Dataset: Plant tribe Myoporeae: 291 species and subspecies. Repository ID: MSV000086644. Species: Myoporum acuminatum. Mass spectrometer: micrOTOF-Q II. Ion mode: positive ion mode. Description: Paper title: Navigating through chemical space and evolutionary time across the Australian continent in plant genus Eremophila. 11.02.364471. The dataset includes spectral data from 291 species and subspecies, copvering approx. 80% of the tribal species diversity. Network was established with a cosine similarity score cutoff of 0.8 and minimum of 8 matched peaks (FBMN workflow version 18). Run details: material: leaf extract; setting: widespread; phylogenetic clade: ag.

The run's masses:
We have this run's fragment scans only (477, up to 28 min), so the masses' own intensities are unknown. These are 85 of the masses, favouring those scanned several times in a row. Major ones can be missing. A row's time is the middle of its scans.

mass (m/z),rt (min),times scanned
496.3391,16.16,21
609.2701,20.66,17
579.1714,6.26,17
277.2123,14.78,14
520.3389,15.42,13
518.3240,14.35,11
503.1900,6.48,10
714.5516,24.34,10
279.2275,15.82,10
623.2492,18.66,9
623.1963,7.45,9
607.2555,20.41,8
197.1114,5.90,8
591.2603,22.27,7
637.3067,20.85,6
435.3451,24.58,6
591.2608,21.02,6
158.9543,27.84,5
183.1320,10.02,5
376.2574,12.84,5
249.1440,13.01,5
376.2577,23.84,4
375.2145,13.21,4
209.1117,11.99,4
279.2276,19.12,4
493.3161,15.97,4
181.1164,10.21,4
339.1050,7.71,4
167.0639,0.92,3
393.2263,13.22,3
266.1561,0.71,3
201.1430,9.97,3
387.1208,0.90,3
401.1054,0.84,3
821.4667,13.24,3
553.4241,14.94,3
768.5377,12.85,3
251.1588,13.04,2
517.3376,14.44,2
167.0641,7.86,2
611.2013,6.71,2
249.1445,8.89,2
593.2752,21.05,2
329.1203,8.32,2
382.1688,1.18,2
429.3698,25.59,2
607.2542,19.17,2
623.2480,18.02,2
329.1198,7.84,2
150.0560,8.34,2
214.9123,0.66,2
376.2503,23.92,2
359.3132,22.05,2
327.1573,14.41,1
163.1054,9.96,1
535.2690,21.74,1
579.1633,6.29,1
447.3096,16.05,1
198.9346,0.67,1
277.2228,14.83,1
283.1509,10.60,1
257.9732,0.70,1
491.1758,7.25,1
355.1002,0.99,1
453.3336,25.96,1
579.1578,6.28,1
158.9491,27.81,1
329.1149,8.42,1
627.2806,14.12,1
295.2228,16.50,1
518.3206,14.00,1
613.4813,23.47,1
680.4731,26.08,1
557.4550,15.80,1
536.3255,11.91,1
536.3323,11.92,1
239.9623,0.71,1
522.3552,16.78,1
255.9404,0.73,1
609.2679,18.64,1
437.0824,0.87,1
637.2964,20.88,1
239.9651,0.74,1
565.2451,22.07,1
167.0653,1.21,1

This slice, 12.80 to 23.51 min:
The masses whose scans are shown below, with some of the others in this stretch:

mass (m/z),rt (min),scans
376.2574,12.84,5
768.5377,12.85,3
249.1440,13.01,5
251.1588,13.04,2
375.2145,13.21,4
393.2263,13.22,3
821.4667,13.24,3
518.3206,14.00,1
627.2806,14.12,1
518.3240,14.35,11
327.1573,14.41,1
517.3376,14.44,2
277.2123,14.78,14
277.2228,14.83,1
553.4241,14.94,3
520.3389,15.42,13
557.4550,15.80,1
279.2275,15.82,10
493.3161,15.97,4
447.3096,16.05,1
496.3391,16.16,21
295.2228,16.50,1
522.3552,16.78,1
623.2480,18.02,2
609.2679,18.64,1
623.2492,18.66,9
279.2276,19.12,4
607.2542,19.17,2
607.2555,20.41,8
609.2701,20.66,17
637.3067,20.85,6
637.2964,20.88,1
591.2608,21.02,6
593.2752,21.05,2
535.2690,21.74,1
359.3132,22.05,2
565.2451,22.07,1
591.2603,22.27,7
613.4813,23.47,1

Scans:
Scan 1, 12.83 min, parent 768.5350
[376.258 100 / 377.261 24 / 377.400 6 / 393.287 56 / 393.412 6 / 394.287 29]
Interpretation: Tentatively CC(C)(C)C(=O)Nc1cc(NC(=O)C(C)(C)C)cc(NC(=O)C(C)(C)C)c1 (C21H33N3O3, [2M+NH4]+). This ion alone may not settle the call. Confidence 0.59.

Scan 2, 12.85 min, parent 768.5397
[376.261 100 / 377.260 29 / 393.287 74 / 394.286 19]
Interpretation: Tentative composition C42H70N7O6+. This ion alone may not settle the call. Confidence 0.61.

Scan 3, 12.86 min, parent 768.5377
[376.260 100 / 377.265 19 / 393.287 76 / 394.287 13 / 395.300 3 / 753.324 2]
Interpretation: Tentative composition C42H70N7O6+. This ion alone may not settle the call. Confidence 0.65.

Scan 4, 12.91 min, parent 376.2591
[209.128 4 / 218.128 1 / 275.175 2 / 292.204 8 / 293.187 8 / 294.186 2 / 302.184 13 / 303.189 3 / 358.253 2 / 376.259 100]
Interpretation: Comes out with scan 1, and together they fit one molecule, C21H33N3O3, as [2M+NH4]+ there and [M+H]+ here. Assigned ions: 302.184 C17H24N3O2+, 294.186 C20H24NO+, 209.128 C11H17N2O2+. Likely CC(C)(C)C(=O)Nc1cc(NC(=O)C(C)(C)C)cc(NC(=O)C(C)(C)C)c1 (C21H33N3O3, [M+H]+). Confidence 0.75.
Structure candidates for C21H33N3O3 [M+H]+, most likely first: 0.75 CC(C)(C)C(=O)Nc1cc(NC(=O)C(C)(C)C)cc(NC(=O)C(C)(C)C)c1 | 0.25 not listed

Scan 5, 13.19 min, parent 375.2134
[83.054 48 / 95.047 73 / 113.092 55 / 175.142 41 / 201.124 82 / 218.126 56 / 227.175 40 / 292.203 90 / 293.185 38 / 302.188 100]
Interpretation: Tentative composition C22H31O5+. A better scan would help confirm this. Some main peaks are unassigned, so the spectrum may be mixed.

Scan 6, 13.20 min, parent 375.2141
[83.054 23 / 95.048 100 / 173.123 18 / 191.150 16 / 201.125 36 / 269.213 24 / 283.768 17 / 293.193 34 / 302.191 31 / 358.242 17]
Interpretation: Peaks explained: 293.193 C21H25O+, 201.125 C14H17O+, 95.048 C6H7O+. Tentative composition C22H31O5+. May be an in-source fragment.

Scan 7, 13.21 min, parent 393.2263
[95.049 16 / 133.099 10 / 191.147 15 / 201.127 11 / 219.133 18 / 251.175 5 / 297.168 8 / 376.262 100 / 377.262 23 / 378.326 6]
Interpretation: Assigned ions: 297.168 C16H25O5+, 201.127 C14H17O+, 133.099 C10H13+, 95.049 C6H7O+. Tentative composition C22H33O6+. May be an in-source fragment. Some main peaks are unassigned, so the spectrum may be mixed.

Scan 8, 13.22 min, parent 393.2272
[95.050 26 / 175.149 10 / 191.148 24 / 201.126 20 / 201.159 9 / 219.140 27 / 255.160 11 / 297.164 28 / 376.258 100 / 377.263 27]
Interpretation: Peaks explained: 255.160 C14H23O4+, 219.140 C14H19O2+, 201.126 C14H17O+, 175.149 C13H19+, 95.050 C6H7O+. Tentative composition C22H33O6+. May be an in-source fragment. Some main peaks are unassigned, so the spectrum may be mixed.

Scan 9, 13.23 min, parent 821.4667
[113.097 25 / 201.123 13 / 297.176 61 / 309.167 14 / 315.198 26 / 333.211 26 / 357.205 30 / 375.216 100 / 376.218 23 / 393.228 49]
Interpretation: Tentative composition C44H69O14+. Confidence 0.84.

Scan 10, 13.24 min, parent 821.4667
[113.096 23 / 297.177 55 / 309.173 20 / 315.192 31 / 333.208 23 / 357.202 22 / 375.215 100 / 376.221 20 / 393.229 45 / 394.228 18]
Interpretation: Tentative composition C44H69O14+. Confidence 0.84.

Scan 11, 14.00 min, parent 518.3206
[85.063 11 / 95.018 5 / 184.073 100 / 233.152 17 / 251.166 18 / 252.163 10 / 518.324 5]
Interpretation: Fragment formulas: 251.166 C15H23O3+, 233.152 C15H21O2+, 85.063 C5H9O+. Probably LPC 18:3, C26H48NO7P, as [M+H]+. Confidence 0.71.

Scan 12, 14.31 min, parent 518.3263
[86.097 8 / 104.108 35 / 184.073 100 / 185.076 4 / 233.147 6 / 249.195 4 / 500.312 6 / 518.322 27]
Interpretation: Assigned ions: 500.312 C26H47NO6P+, 184.073 C5H15NO4P+, 104.108 C5H14NO+, 86.097 C5H12N+. Ion C26H49NO7P+, likely [M+H]+ of C26H48NO7P; structure open. Confidence 0.89. Class: Glycerophospholipids.

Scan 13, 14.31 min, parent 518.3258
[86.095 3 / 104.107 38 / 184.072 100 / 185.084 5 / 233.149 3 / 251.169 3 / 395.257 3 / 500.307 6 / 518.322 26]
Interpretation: Fragment formulas: 184.072 C5H15NO4P+, 104.107 C5H14NO+. Ion C26H49NO7P+, likely [M+H]+ of C26H48NO7P; structure open. Confidence 0.89. Class: Glycerophospholipids.

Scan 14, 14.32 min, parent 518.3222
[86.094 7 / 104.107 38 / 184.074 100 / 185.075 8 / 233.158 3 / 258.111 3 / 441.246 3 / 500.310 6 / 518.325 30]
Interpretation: Assigned product ions: 500.310 C26H47NO6P+, 104.107 C5H14NO+. Ion C26H49NO7P+, likely [M+H]+ of C26H48NO7P; structure open. Confidence 0.89. Class: Glycerophospholipids.

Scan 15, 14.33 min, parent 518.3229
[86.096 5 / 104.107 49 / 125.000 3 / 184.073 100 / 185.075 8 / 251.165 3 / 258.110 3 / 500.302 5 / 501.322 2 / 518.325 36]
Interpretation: Assigned product ions: 104.107 C5H14NO+, 86.096 C5H12N+. Ion C26H49NO7P+, likely [M+H]+ of C26H48NO7P; structure open. Confidence 0.89.

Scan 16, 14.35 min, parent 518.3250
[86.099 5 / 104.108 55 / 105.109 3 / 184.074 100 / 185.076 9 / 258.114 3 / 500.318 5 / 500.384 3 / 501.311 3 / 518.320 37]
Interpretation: Fragment formulas: 500.318 C26H47NO6P+, 104.108 C5H14NO+. Ion C26H49NO7P+, likely [M+H]+ of C26H48NO7P; structure open. Confidence 0.89. Class: Glycerophospholipids.

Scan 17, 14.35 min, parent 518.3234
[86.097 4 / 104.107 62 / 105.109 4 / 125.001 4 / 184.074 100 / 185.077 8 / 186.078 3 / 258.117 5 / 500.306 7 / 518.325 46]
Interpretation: Fragments: 125.001 C2H6O4P+, 104.107 C5H14NO+. Ion C26H49NO7P+, likely [M+H]+ of C26H48NO7P; structure open. Confidence 0.89.

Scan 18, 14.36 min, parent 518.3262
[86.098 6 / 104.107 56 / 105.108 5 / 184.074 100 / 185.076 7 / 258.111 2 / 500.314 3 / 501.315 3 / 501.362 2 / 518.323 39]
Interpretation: Assigned product ions: 104.107 C5H14NO+, 86.098 C5H12N+. Ion C26H49NO7P+, likely [M+H]+ of C26H48NO7P; structure open. Confidence 0.90. Class: Glycerophospholipids.

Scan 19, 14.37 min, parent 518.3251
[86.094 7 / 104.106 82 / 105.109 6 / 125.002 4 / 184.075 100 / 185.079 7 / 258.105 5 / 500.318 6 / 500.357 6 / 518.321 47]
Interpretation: Assigned product ions: 500.318 C26H47NO6P+, 104.106 C5H14NO+. Ion C26H49NO7P+, likely [M+H]+ of C26H48NO7P; structure open. Confidence 0.89. Class: Glycerophospholipids.

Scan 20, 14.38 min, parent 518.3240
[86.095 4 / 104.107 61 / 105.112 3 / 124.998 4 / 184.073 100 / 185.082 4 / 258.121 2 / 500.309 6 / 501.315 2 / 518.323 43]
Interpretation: Fragments: 184.073 C5H15NO4P+, 104.107 C5H14NO+. Ion C26H49NO7P+, likely [M+H]+ of C26H48NO7P; structure open. Confidence 0.90.

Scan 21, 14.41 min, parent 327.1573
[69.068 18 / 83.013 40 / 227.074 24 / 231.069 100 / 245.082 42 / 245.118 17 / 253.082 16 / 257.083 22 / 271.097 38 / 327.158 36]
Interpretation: Neutral losses: C4H8 to 271.097. Assigned ions: 271.097 C16H15O4+, 257.083 C15H13O4+, 245.118 C15H17O3+, 245.082 C14H13O4+, 83.013 C4H3O2+, 69.068 C5H9+. Ion formula C20H23O4+; adduct and structure open. Confidence 1.00.

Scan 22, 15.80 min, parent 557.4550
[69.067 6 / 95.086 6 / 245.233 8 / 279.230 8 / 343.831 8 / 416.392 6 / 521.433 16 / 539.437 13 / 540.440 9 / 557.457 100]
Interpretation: Neutral losses: 2 H2O to 521.433. Fragment formulas: 521.433 C36H57O2+, 279.230 C18H31O2+, 95.086 C7H11+. Tentative composition C36H61O4+.

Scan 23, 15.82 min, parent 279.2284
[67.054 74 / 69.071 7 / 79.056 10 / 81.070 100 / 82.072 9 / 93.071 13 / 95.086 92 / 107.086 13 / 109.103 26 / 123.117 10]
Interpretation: Tentative composition C18H31O2+. Confidence 0.89. Class: Fatty Acyls. A better scan would help confirm this.

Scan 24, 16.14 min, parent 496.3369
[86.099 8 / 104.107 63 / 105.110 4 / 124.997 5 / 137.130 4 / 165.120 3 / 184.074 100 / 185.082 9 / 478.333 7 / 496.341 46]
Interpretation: Assigned ions: 478.333 C24H49NO6P+, 185.082 C9H13O4+, 104.107 C5H14NO+. Ion formula C24H51NO7P+; adduct and structure open. Confidence 1.00. Class: Glycerophospholipids.

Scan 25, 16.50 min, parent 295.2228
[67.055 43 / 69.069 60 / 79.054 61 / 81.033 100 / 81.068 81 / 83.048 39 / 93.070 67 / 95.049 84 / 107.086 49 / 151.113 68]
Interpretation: Fragment formulas: 151.113 C10H15O+, 95.049 C6H7O+, 93.070 C7H9+, 81.068 C6H9+, 81.033 C5H5O+, 79.054 C6H7+. A weak lead: FA 18:3;O, C18H30O3, [M+H]+. Confidence 0.69.

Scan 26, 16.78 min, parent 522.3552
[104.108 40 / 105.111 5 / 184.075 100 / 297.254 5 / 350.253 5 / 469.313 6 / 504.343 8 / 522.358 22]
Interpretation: Assigned ions: 504.343 C26H51NO6P+, 104.108 C5H14NO+. Ion formula C26H53NO7P+; adduct and structure open. Confidence 1.00. Class: Glycerophospholipids.

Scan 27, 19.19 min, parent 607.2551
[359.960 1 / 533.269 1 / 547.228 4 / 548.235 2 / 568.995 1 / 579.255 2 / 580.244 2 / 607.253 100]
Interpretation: Tentative composition C32H40NaO10+. A better scan would help confirm this. Confidence 0.64.

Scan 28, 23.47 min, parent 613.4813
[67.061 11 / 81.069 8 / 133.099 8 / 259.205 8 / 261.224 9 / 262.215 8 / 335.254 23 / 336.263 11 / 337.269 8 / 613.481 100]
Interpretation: Fragments: 335.254 C21H35O3+, 261.224 C18H29O+, 259.205 C18H27O+. Tentative composition C39H65O5+.

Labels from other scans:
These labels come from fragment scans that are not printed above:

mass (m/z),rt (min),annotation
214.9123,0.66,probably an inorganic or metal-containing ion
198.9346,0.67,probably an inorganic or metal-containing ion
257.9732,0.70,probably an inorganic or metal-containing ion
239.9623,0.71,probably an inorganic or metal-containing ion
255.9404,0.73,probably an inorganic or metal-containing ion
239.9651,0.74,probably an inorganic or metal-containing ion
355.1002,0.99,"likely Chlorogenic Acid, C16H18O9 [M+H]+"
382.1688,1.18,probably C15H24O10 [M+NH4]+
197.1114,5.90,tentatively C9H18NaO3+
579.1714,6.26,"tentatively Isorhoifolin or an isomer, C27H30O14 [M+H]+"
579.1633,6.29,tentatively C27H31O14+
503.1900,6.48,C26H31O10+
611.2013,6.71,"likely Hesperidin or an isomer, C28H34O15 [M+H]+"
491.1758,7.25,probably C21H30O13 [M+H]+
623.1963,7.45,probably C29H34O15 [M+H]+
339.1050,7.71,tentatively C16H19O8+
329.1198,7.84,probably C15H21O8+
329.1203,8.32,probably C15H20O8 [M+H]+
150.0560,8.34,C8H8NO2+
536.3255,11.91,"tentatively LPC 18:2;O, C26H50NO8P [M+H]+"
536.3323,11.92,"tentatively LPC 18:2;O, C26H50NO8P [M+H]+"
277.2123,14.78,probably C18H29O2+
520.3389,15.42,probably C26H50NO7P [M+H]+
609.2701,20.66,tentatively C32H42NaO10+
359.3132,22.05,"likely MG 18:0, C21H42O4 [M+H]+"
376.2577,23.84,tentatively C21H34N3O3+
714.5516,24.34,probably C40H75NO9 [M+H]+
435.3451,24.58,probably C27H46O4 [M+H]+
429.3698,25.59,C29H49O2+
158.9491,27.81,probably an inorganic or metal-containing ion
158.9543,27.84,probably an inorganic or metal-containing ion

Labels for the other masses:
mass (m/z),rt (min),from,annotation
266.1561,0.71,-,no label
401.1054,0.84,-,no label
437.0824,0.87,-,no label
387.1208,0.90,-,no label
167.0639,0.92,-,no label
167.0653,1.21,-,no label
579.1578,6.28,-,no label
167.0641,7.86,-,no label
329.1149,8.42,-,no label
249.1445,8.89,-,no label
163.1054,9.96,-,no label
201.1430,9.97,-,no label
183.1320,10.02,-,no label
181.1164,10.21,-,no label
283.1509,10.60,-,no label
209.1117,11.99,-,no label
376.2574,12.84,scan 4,"likely CC(C)(C)C(=O)Nc1cc(NC(=O)C(C)(C)C)cc(NC(=O)C(C)(C)C)c1, C21H33N3O3 [M+H]+, usually a lab contaminant"
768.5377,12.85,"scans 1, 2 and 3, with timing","probably [2M+NH4]+ of the molecule that gives 376.2574 (C21H33N3O3), usually a lab contaminant"
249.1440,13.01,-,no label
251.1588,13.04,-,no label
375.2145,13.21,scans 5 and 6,tentatively C22H31O5+ (the spectrum may be mixed)
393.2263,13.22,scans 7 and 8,tentatively C22H33O6+ (the spectrum may be mixed)
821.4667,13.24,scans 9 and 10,tentatively C44H69O14+
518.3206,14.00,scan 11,"likely LPC 18:3, C26H48NO7P [M+H]+"
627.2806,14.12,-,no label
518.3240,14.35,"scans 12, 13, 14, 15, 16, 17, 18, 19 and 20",probably C26H48NO7P [M+H]+
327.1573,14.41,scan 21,C20H23O4+
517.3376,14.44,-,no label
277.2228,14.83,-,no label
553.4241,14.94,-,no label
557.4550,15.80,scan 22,tentatively C36H61O4+
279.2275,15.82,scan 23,tentatively C18H31O2+
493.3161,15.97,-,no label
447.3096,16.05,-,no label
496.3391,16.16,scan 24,C24H51NO7P+
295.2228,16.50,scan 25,"tentatively FA 18:3;O, C18H30O3 [M+H]+"
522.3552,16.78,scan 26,C26H53NO7P+
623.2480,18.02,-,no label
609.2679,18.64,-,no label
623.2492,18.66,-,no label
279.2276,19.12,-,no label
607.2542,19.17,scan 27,tentatively C32H40NaO10+
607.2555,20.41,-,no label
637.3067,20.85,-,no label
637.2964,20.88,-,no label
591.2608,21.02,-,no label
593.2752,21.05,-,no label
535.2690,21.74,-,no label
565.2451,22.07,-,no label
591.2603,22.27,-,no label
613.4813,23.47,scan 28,tentatively C39H65O5+
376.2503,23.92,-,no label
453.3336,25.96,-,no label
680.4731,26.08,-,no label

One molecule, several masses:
- At 12.84 min, 2 masses probably come from one molecule, likely CC(C)(C)C(=O)Nc1cc(NC(=O)C(C)(C)C)cc(NC(=O)C(C)(C)C)c1 (C21H33N3O3), usually a lab contaminant: 376.2574 [M+H]+ and 768.5377 [2M+NH4]+.